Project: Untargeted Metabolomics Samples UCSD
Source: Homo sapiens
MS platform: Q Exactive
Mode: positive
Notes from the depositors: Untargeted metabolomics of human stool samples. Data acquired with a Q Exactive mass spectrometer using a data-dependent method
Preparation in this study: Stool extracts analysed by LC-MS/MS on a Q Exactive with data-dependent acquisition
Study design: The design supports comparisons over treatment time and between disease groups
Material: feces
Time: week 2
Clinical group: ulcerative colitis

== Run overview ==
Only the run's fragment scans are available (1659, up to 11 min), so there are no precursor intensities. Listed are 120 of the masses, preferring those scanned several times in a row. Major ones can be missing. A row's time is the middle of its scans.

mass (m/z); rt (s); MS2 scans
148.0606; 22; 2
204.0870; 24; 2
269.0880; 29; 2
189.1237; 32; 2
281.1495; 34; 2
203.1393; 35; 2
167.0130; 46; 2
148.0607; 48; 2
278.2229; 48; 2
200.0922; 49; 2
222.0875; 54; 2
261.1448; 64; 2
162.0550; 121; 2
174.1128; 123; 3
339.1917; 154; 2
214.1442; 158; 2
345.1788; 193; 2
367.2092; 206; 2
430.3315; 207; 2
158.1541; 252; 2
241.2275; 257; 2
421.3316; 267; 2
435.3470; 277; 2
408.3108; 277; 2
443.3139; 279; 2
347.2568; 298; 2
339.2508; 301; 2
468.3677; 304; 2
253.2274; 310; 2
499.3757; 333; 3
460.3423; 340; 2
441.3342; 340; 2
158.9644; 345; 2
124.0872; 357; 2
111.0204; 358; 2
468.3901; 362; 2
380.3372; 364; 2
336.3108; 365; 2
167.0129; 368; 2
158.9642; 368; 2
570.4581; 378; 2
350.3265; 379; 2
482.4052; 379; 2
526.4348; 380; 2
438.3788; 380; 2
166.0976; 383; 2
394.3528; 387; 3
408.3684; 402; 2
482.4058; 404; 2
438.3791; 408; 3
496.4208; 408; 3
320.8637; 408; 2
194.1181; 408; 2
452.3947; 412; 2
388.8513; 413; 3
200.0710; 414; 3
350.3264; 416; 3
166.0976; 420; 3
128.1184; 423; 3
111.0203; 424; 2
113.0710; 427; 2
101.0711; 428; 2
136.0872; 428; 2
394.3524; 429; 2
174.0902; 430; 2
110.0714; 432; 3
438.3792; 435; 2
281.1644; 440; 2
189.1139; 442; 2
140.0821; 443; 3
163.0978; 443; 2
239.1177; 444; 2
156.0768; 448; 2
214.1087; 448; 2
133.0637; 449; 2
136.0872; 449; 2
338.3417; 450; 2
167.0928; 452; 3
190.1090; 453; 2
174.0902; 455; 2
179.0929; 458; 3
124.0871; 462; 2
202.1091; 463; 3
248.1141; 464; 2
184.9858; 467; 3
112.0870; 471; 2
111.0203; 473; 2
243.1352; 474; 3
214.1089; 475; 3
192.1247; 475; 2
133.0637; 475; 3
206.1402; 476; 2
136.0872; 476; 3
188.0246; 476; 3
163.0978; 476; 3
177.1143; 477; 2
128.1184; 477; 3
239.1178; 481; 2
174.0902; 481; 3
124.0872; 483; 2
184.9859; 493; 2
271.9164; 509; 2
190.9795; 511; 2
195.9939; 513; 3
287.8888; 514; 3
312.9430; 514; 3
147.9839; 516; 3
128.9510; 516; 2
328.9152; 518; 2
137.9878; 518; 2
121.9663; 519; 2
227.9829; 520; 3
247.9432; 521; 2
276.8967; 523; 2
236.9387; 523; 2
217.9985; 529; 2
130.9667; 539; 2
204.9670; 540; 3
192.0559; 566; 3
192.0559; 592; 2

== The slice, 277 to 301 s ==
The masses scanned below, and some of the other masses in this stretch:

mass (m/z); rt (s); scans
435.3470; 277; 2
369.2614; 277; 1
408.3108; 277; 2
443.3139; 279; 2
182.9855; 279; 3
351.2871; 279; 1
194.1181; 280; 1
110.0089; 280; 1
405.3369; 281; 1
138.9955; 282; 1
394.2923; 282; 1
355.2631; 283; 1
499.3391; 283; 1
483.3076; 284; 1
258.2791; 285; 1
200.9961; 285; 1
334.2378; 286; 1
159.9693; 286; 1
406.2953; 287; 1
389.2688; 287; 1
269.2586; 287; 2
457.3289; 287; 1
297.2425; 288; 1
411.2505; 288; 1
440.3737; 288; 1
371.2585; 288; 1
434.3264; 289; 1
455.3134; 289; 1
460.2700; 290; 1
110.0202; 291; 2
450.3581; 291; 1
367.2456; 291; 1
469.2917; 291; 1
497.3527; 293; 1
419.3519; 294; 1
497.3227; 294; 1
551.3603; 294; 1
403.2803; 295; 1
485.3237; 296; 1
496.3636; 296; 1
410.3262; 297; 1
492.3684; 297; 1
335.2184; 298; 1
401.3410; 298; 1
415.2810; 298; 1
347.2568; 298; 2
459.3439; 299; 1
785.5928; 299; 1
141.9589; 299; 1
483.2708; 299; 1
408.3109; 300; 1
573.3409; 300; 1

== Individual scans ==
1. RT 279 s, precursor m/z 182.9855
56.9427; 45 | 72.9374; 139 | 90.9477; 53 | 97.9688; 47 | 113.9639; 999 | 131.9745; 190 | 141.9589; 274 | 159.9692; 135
Reads as inorganic or metal-containing ion. Estimated probability 0.80.

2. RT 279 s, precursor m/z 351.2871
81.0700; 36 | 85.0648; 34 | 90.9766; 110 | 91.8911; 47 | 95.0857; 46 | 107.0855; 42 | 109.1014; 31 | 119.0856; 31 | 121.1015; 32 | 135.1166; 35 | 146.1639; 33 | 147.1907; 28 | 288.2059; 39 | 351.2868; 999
By mass alone: 135.1166 C10H15+, 121.1015 C9H13+, 119.0856 C9H11+, 109.1014 C8H13+, 107.0855 C8H11+, 95.0857 C7H11+, 85.0648 C5H9O+, 81.0700 C6H9+.

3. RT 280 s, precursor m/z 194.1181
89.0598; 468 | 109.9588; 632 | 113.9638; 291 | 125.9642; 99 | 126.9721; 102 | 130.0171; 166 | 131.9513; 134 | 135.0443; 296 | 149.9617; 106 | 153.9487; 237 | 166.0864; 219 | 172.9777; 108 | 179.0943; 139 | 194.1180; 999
Tentative composition C11H16NO2+.

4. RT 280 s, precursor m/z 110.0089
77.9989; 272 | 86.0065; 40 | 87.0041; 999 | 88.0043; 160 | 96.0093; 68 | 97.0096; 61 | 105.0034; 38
Probably not a sample metabolite as such: magnesium adduct ion, MgC3H4NO2+. Estimated probability 0.94.

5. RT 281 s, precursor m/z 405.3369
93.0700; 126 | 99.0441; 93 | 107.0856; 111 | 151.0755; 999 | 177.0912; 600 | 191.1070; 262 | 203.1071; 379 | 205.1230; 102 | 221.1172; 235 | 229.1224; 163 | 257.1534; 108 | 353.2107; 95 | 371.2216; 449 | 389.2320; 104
By mass alone: 151.0755 C9H11O2+, 107.0856 C8H11+, 99.0441 C5H7O2+, 93.0700 C7H9+.

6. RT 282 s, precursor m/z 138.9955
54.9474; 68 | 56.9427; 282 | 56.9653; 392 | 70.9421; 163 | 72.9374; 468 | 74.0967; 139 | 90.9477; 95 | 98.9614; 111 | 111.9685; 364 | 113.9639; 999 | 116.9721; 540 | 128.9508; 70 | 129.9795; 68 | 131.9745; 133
Reads as inorganic or metal-containing ion. Estimated probability 0.80.

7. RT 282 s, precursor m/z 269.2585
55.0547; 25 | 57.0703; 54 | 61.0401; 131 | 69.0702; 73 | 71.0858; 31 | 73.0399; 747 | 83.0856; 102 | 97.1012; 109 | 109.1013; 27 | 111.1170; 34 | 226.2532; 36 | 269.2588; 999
C16H33N2O+; most likely C16H32N2O as [M+H]+. No structure assigned. Estimated probability 0.81.
Peaks:
  57.0703 C4H9+
  69.0702 C5H9+
  71.0858 C5H11+ (loss of C11H22N2O)
  73.0399 C2H5N2O+ (loss of C14H28)
  83.0856 C6H11+ (loss of C10H22N2O)
  97.1012 C7H13+ (loss of C9H20N2O)
  111.1170 C8H15+ (loss of C8H18N2O)
  226.2532 C15H32N+ (loss of HNCO)
  269.2588 C16H33N2O+ (precursor)

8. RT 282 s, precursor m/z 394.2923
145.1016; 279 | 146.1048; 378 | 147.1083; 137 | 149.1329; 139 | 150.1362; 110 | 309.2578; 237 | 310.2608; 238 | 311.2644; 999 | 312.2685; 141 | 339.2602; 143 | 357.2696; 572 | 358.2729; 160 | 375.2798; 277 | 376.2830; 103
By mass alone: 149.1329 C11H17+, 145.1016 C11H13+.

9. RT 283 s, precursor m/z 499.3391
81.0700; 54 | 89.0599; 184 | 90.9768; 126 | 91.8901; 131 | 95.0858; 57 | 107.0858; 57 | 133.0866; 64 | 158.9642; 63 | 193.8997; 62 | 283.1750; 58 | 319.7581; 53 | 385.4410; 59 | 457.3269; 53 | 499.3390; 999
Tentative composition C29H48NaO5+. This ion alone may not settle the call.

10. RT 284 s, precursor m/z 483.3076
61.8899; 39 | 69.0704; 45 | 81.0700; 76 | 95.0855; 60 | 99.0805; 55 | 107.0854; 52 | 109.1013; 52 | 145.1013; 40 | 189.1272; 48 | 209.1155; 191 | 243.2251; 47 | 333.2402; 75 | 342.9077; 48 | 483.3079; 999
By mass alone: 145.1013 C11H13+, 109.1013 C8H13+, 107.0854 C8H11+, 99.0805 C6H11O+, 95.0855 C7H11+, 81.0700 C6H9+, 69.0704 C5H9+.

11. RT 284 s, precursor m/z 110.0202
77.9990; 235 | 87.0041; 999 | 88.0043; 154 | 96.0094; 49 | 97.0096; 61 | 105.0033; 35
Reads as inorganic or metal-containing ion. Estimated probability 0.91.

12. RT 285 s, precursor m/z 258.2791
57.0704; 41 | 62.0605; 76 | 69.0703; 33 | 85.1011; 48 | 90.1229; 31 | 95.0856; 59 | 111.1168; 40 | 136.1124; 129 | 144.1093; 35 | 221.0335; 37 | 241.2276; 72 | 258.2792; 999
Ion formula C16H36NO+; adduct and structure open.

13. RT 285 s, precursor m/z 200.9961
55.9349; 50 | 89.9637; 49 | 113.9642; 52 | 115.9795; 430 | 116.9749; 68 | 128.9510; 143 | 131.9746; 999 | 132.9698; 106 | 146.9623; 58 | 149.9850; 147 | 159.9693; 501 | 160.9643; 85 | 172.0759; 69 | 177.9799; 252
Reads as inorganic or metal-containing ion. Estimated probability 0.80.

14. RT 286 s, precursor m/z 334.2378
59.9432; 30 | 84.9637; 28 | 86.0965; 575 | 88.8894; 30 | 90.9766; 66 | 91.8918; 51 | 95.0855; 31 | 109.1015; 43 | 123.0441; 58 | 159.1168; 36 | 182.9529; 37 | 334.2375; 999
C20H32NO3+; most likely C20H31NO3 as [M+H]+. No structure assigned. Estimated probability 0.91. Class: Piperidines.
Possible structures for C20H31NO3 [M+H]+ (probability):
  O=C(CCCCCCCCc1ccc(O)c(O)c1)N1CCCCC1 (in silico) 0.22
  none of these 0.78
Peaks:
  86.0965 C5H12N+
  95.0855 C7H11+
  109.1015 C8H13+
  123.0441 C7H7O2+
  159.1168 C12H15+ (loss of C8H17NO3)
  334.2375 C20H32NO3+ (precursor)

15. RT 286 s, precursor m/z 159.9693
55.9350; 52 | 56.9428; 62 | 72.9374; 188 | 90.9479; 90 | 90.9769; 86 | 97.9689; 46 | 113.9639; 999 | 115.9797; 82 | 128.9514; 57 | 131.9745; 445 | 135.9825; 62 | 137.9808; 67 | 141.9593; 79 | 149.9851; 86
Reads as inorganic or metal-containing ion. Estimated probability 0.80.

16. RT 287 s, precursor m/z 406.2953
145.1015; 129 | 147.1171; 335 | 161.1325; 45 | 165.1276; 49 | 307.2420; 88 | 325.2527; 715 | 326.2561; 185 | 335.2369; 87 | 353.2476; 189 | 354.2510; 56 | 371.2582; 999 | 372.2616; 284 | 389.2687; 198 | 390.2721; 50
Ion formula C24H40NO4+; adduct and structure open. Estimated probability 1.00. Class: Steroids and steroid derivatives.
Peaks:
  145.1015 C11H13+
  147.1171 C11H15+
  161.1325 C12H17+
  165.1276 C11H17O+
  307.2420 C23H31+
  325.2527 C23H33O+
  335.2369 C24H31O+
  353.2476 C24H33O2+ (loss of 2 H2O + NH3)
  371.2582 C24H35O3+ (loss of H2O + NH3)
  389.2687 C24H37O4+ (loss of NH3)

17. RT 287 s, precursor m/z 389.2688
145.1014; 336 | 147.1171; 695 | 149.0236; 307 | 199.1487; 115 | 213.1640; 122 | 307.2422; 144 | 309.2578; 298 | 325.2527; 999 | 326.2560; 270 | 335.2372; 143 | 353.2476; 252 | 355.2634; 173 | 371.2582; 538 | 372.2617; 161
Ion formula C24H37O4+; adduct and structure open. Estimated probability 1.00. Class: Steroids and steroid derivatives.
Peaks:
  145.1014 C11H13+
  147.1171 C11H15+
  149.0236 C8H5O3+
  199.1487 C15H19+ (loss of C9H18O4)
  213.1640 C16H21+ (loss of C8H16O4)
  307.2422 C23H31+
  309.2578 C23H33+ (loss of CH4O4)
  325.2527 C23H33O+ (loss of CH2O2 + H2O)
  335.2372 C24H31O+ (loss of 3 H2O)
  353.2476 C24H33O2+ (loss of 2 H2O)
  371.2582 C24H35O3+ (loss of H2O)

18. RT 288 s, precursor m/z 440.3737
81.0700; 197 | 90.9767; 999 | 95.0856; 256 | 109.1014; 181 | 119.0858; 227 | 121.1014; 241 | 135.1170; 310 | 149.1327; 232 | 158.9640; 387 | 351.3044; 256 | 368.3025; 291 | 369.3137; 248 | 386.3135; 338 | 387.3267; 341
Tentative composition C26H50NO4+. This scan alone may not settle the call. Estimated probability 0.81.
Possible structures for C26H46O4 [M+NH4]+ (probability):
  CCC1C(O)C2C3CCC(C(C)CCCO)C3(C)CC(O)C2C2(C)CCC(O)CC12 0.04
  CCC1C(C)CC(O)CCCC2CCC3(C)C(C(C)CCC(=O)O)CCC3C2C1O 0.04
  CC(CCC(C)(C)O)C1CCC2C3C(O)CC4CC(O)CCC4(C)C3CC(O)C12C 0.03
  none of these 0.89
Peaks:
  81.0700 C6H9+
  95.0856 C7H11+
  109.1014 C8H13+
  119.0858 C9H11+
  121.1014 C9H13+
  135.1170 C10H15+
  149.1327 C11H17+
  351.3044 C26H39+
  387.3267 C26H43O2+ (loss of 2 H2O + NH3)

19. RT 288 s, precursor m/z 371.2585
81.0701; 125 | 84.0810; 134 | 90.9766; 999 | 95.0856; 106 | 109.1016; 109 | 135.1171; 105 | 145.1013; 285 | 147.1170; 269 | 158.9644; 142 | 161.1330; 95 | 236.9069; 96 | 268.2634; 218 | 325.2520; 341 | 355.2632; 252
By mass alone: 161.1330 C12H17+, 147.1170 C11H15+, 145.1013 C11H13+, 135.1171 C10H15+, 109.1016 C8H13+, 95.0856 C7H11+, 84.0810 C5H10N+, 81.0701 C6H9+.

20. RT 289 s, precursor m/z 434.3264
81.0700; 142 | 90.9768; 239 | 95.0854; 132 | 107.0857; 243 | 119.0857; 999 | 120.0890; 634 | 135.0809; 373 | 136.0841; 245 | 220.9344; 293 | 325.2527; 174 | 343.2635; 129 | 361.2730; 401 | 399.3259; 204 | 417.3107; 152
Tentative composition C26H44NO4+. Estimated probability 0.78.
Peaks:
  81.0700 C6H9+
  95.0854 C7H11+
  107.0857 C8H11+
  119.0857 C9H11+
  135.0809 C9H11O+
  325.2527 C23H33O+
  343.2635 C23H35O2+ (loss of C3H9NO2)

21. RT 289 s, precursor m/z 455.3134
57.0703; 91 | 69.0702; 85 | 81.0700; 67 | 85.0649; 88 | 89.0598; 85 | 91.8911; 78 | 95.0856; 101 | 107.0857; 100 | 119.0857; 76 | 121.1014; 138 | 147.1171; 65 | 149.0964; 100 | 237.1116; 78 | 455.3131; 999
Tentative composition C27H44NaO4+. Estimated probability 0.68.
Possible structures for C27H44O4 [M+Na]+ (probability):
  Calcitetrol, C=C1C(=CC=C2CCCC3(C)C2CCC3C(C)CCC(O)C(C)(C)O)CC(O)CC1O 0.10
  none of these 0.90
Peaks:
  57.0703 C4H9+
  69.0702 C5H9+
  81.0700 C6H9+
  85.0649 C5H9O+
  95.0856 C7H11+
  107.0857 C8H11+
  119.0857 C9H11+
  121.1014 C9H13+
  147.1171 C11H15+
  149.0964 C10H13O+
  237.1116 C13H17O4+
  455.3131 C27H44NaO4+ (precursor)

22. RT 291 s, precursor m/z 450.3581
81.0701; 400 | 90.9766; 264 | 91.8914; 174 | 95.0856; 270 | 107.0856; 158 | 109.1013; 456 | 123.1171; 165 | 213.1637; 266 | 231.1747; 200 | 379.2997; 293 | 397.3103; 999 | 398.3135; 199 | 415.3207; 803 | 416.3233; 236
C27H48NO4+; most likely C27H44O4 as [M+NH4]+. No structure assigned. Estimated probability 0.92. Class: Steroids and steroid derivatives.
Peaks:
  81.0701 C6H9+
  95.0856 C7H11+
  107.0856 C8H11+
  109.1013 C8H13+
  123.1171 C9H15+
  213.1637 C16H21+
  231.1747 C16H23O+
  379.2997 C27H39O+
  397.3103 C27H41O2+ (loss of 2 H2O + NH3)
  415.3207 C27H43O3+ (loss of H2O + NH3)

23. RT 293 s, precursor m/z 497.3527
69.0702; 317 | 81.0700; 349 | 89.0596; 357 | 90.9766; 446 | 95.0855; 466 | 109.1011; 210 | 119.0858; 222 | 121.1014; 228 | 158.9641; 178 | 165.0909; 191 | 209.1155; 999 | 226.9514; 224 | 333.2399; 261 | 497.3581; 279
By mass alone: 121.1014 C9H13+, 119.0858 C9H11+, 109.1011 C8H13+, 95.0855 C7H11+, 89.0596 C4H9O2+, 81.0700 C6H9+, 69.0702 C5H9+. Commonly read as 89.0596 (polyethylene glycol unit), though other structures fit.

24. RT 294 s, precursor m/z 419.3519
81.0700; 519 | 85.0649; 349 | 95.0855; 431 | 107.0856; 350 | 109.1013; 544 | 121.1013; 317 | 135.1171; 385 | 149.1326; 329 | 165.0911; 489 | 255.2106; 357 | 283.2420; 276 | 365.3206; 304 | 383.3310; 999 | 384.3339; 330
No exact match. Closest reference: Panaxadiol, CC1(C)CCCC(C)(C2CCC3(C)C2C(O)CC2C4(C)CCC(O)C(C)(C)C4CCC23C)O1 ([M+H]+ 461.3989), shifted by -42.0470 (-C3H6). That gives C27H46O3 ([M+H]+). The formula is firmer than the structure.
Peaks:
  81.0700 C6H9+
  85.0649 C5H9O+
  95.0855 C7H11+
  107.0856 C8H11+
  109.1013 C8H13+
  121.1013 C9H13+
  135.1171 C10H15+
  149.1326 C11H17+
  365.3206 C27H41+ (loss of 3 H2O)
  383.3310 C27H43O+ (loss of 2 H2O)

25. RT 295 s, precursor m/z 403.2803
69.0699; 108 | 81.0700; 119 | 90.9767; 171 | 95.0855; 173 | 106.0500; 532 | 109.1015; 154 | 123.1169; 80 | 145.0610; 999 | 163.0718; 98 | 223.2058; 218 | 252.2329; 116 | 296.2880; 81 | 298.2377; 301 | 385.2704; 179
C20H39N2O6+; most likely C20H38N2O6 as [M+H]+. No structure assigned. Estimated probability 0.98. Class: Carboxylic acids and derivatives.
Possible structures for C20H38N2O6 [M+H]+ (probability):
  CC(C)CCCCCCCCCC(O)CC(=O)NCC(=O)NC(CO)C(=O)O (in silico) 0.14
  CCCCCCCCCCCCC(O)CC(=O)NCC(=O)NC(CO)C(=O)O (in silico) 0.10
  none of these 0.76
Peaks:
  69.0699 C5H9+
  81.0700 C6H9+
  95.0855 C7H11+
  106.0500 C3H8NO3+
  109.1015 C8H13+
  123.1169 C9H15+
  145.0610 C5H9N2O3+
  163.0718 C5H11N2O4+
  223.2058 C15H27O+ (loss of C5H12N2O5)
  252.2329 C16H30NO+ (loss of C4H9NO5)
  298.2377 C17H32NO3+ (loss of C3H7NO3)
  385.2704 C20H37N2O5+ (loss of H2O)

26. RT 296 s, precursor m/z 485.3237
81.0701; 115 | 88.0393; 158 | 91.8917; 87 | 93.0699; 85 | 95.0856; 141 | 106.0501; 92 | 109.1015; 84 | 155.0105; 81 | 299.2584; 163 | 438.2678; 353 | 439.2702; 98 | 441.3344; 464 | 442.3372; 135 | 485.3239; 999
Tentative composition C28H46NaO5+. This ion alone may not settle the call. Estimated probability 0.72.
Peaks:
  81.0701 C6H9+
  93.0699 C7H9+
  95.0856 C7H11+
  109.1015 C8H13+
  299.2584 C18H35O3+ (loss of C10H11NaO2)
  441.3344 C27H46NaO3+ (loss of CO2)
  485.3239 C28H46NaO5+ (precursor)

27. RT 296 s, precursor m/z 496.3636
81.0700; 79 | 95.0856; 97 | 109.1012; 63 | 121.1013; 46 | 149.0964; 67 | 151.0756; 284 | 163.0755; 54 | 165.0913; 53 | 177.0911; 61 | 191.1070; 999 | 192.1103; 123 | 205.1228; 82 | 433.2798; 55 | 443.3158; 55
C28H50NO6+; most likely C28H46O6 as [M+NH4]+. No structure assigned. Estimated probability 0.96.
Peaks:
  81.0700 C6H9+
  95.0856 C7H11+
  109.1012 C8H13+
  121.1013 C9H13+
  149.0964 C10H13O+
  151.0756 C9H11O2+
  163.0755 C10H11O2+
  165.0913 C10H13O2+
  177.0911 C11H13O2+
  191.1070 C12H15O2+
  205.1228 C13H17O2+
  443.3158 C28H43O4+ (loss of 2 H2O + NH3)

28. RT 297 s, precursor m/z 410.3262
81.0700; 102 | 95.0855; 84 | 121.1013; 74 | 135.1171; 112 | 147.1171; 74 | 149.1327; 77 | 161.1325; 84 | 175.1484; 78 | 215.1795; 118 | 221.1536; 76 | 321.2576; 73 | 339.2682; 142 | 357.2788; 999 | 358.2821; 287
Ion formula C24H44NO4+; adduct and structure open. Estimated probability 1.00. Class: Steroids and steroid derivatives.
Peaks:
  81.0700 C6H9+
  95.0855 C7H11+
  121.1013 C9H13+
  135.1171 C10H15+
  147.1171 C11H15+
  149.1327 C11H17+
  161.1325 C12H17+
  175.1484 C13H19+
  215.1795 C16H23+
  221.1536 C14H21O2+ (loss of C10H23NO2)
  321.2576 C24H33+
  339.2682 C24H35O+
  357.2788 C24H37O2+ (loss of 2 H2O + NH3)

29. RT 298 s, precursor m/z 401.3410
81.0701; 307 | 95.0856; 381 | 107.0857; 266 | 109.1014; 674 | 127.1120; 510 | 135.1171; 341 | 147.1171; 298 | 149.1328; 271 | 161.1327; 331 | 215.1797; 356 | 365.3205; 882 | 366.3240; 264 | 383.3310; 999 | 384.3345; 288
Elutes with scan 24, and the two masses fit one molecule, C27H46O3, as [M+H]+ there and [M+H-H2O]+ here. That would make the ion C27H45O2+.
Peaks:
  81.0701 C6H9+
  95.0856 C7H11+
  107.0857 C8H11+
  109.1014 C8H13+
  127.1120 C8H15O+
  135.1171 C10H15+
  147.1171 C11H15+
  149.1328 C11H17+
  161.1327 C12H17+
  215.1797 C16H23+ (loss of C11H22O2)
  365.3205 C27H41+ (loss of 2 H2O)
  383.3310 C27H43O+ (loss of H2O)

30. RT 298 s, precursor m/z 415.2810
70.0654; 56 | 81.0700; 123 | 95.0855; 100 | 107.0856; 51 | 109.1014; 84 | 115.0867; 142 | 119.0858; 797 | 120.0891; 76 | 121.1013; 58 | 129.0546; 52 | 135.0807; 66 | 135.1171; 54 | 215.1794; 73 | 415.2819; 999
Tentatively Deoxycholic acid, CC(CCC(=O)O)C1CCC2C3CCC4CC(O)CCC4(C)C3CC(O)C12C or a related isomer (C24H40O4, [M+Na]+). This scan alone may not settle the call. Estimated probability 0.51.
Possible structures for C24H40O4 [M+Na]+ (probability):
  CC(CCC(=O)O)C1CCC2C3CCC4CC(O)CCC4(C)C3C(O)CC12C 0.06
  Deoxycholic acid, CC(CCC(=O)O)C1CCC2C3CCC4CC(O)CCC4(C)C3CC(O)C12C 0.06
  Isodeoxycholic acid, CC(CCC(=O)O)C1CCC2C3C(O)CC4CCCCC4(C)C3CC(O)C12C 0.06
  COC(=O)CC(C)C1CCC2C3C(O)CC4CC(O)CCC4(C)C3CCC12C 0.03
  none of these 0.79
Peaks:
  81.0700 C6H9+
  95.0855 C7H11+
  107.0856 C8H11+
  109.1014 C8H13+
  119.0858 C9H11+
  121.1013 C9H13+
  129.0546 C6H9O3+
  135.0807 C9H11O+
  135.1171 C10H15+
  215.1794 C16H23+
  415.2819 C24H40NaO4+ (precursor)

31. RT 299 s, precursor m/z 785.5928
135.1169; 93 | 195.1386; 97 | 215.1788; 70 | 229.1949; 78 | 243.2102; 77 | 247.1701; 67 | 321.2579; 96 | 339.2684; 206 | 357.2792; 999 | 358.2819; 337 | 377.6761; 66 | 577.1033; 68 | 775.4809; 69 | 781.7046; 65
Ion formula C48H81O8+; adduct and structure open. Estimated probability 0.99. Class: Steroids and steroid derivatives.
Peaks:
  135.1169 C10H15+
  195.1386 C12H19O2+
  215.1788 C16H23+
  229.1949 C17H25+
  243.2102 C18H27+
  247.1701 C16H23O2+
  321.2579 C24H33+
  339.2684 C24H35O+
  357.2792 C24H37O2+

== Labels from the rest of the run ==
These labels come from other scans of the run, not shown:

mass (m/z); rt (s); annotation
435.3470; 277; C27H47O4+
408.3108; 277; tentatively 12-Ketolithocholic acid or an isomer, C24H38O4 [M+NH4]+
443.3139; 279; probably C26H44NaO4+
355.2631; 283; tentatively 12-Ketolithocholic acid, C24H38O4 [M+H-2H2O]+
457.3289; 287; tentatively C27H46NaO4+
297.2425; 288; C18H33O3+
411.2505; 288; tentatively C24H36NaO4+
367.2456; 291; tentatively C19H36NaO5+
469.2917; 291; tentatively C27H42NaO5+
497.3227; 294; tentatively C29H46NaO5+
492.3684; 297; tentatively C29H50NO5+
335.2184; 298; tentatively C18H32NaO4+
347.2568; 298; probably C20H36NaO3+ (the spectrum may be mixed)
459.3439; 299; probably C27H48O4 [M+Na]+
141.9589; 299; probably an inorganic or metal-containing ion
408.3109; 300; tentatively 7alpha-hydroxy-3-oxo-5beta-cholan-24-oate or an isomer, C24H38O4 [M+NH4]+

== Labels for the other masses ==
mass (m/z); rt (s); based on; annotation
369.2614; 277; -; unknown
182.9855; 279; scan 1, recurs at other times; probably an inorganic or metal-containing ion (perhaps background, or a peak's tail)
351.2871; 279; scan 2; unknown
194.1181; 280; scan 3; tentatively C11H16NO2+
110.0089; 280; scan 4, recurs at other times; probably a magnesium adduct ion (perhaps background, or a peak's tail)
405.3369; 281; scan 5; unknown
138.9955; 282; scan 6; probably an inorganic or metal-containing ion
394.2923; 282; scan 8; unknown
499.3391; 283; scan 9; tentatively C29H48NaO5+
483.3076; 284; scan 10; unknown
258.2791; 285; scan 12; probably C16H36NO+
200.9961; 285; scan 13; probably an inorganic or metal-containing ion
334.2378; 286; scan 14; probably C20H31NO3 [M+H]+
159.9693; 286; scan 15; probably an inorganic or metal-containing ion
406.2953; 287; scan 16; C24H40NO4+
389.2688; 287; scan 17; C24H37O4+
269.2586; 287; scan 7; probably C16H32N2O [M+H]+
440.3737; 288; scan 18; tentatively C26H50NO4+
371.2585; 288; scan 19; unknown
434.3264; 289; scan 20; tentatively C26H44NO4+
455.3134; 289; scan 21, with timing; probably [M+Na]+ of the molecule that gives 450.3581 (C27H44O4)
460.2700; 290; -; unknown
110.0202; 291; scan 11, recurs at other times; probably an inorganic or metal-containing ion (perhaps background, or a peak's tail)
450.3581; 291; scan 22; probably C27H44O4 [M+NH4]+
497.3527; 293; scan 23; unknown
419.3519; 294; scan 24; probably C27H46O3 [M+H]+
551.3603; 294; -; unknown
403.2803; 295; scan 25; probably C20H38N2O6 [M+H]+
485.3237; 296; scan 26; tentatively C28H46NaO5+
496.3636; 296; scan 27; probably C28H46O6 [M+NH4]+
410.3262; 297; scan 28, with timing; probably [M+NH4]+ of the molecule that gives 415.2810 (tentatively Deoxycholic acid or an isomer)
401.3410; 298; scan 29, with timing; probably [M+H-H2O]+ of the molecule that gives 419.3519 (C27H46O3)
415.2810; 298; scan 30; tentatively Deoxycholic acid or an isomer, C24H40O4 [M+Na]+
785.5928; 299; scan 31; C48H81O8+
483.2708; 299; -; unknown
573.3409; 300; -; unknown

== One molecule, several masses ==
- At 291 s, 2 masses probably come from one molecule, C27H44O4: 450.3581 [M+NH4]+ and 455.3134 [M+Na]+.
- At 294 s, 2 masses probably come from one molecule, C27H46O3: 419.3519 [M+H]+ and 401.3410 [M+H-H2O]+.
- At 298 s, 2 masses probably come from one molecule, tentatively Deoxycholic acid or an isomer (C24H40O4): 415.2810 [M+Na]+ and 410.3262 [M+NH4]+.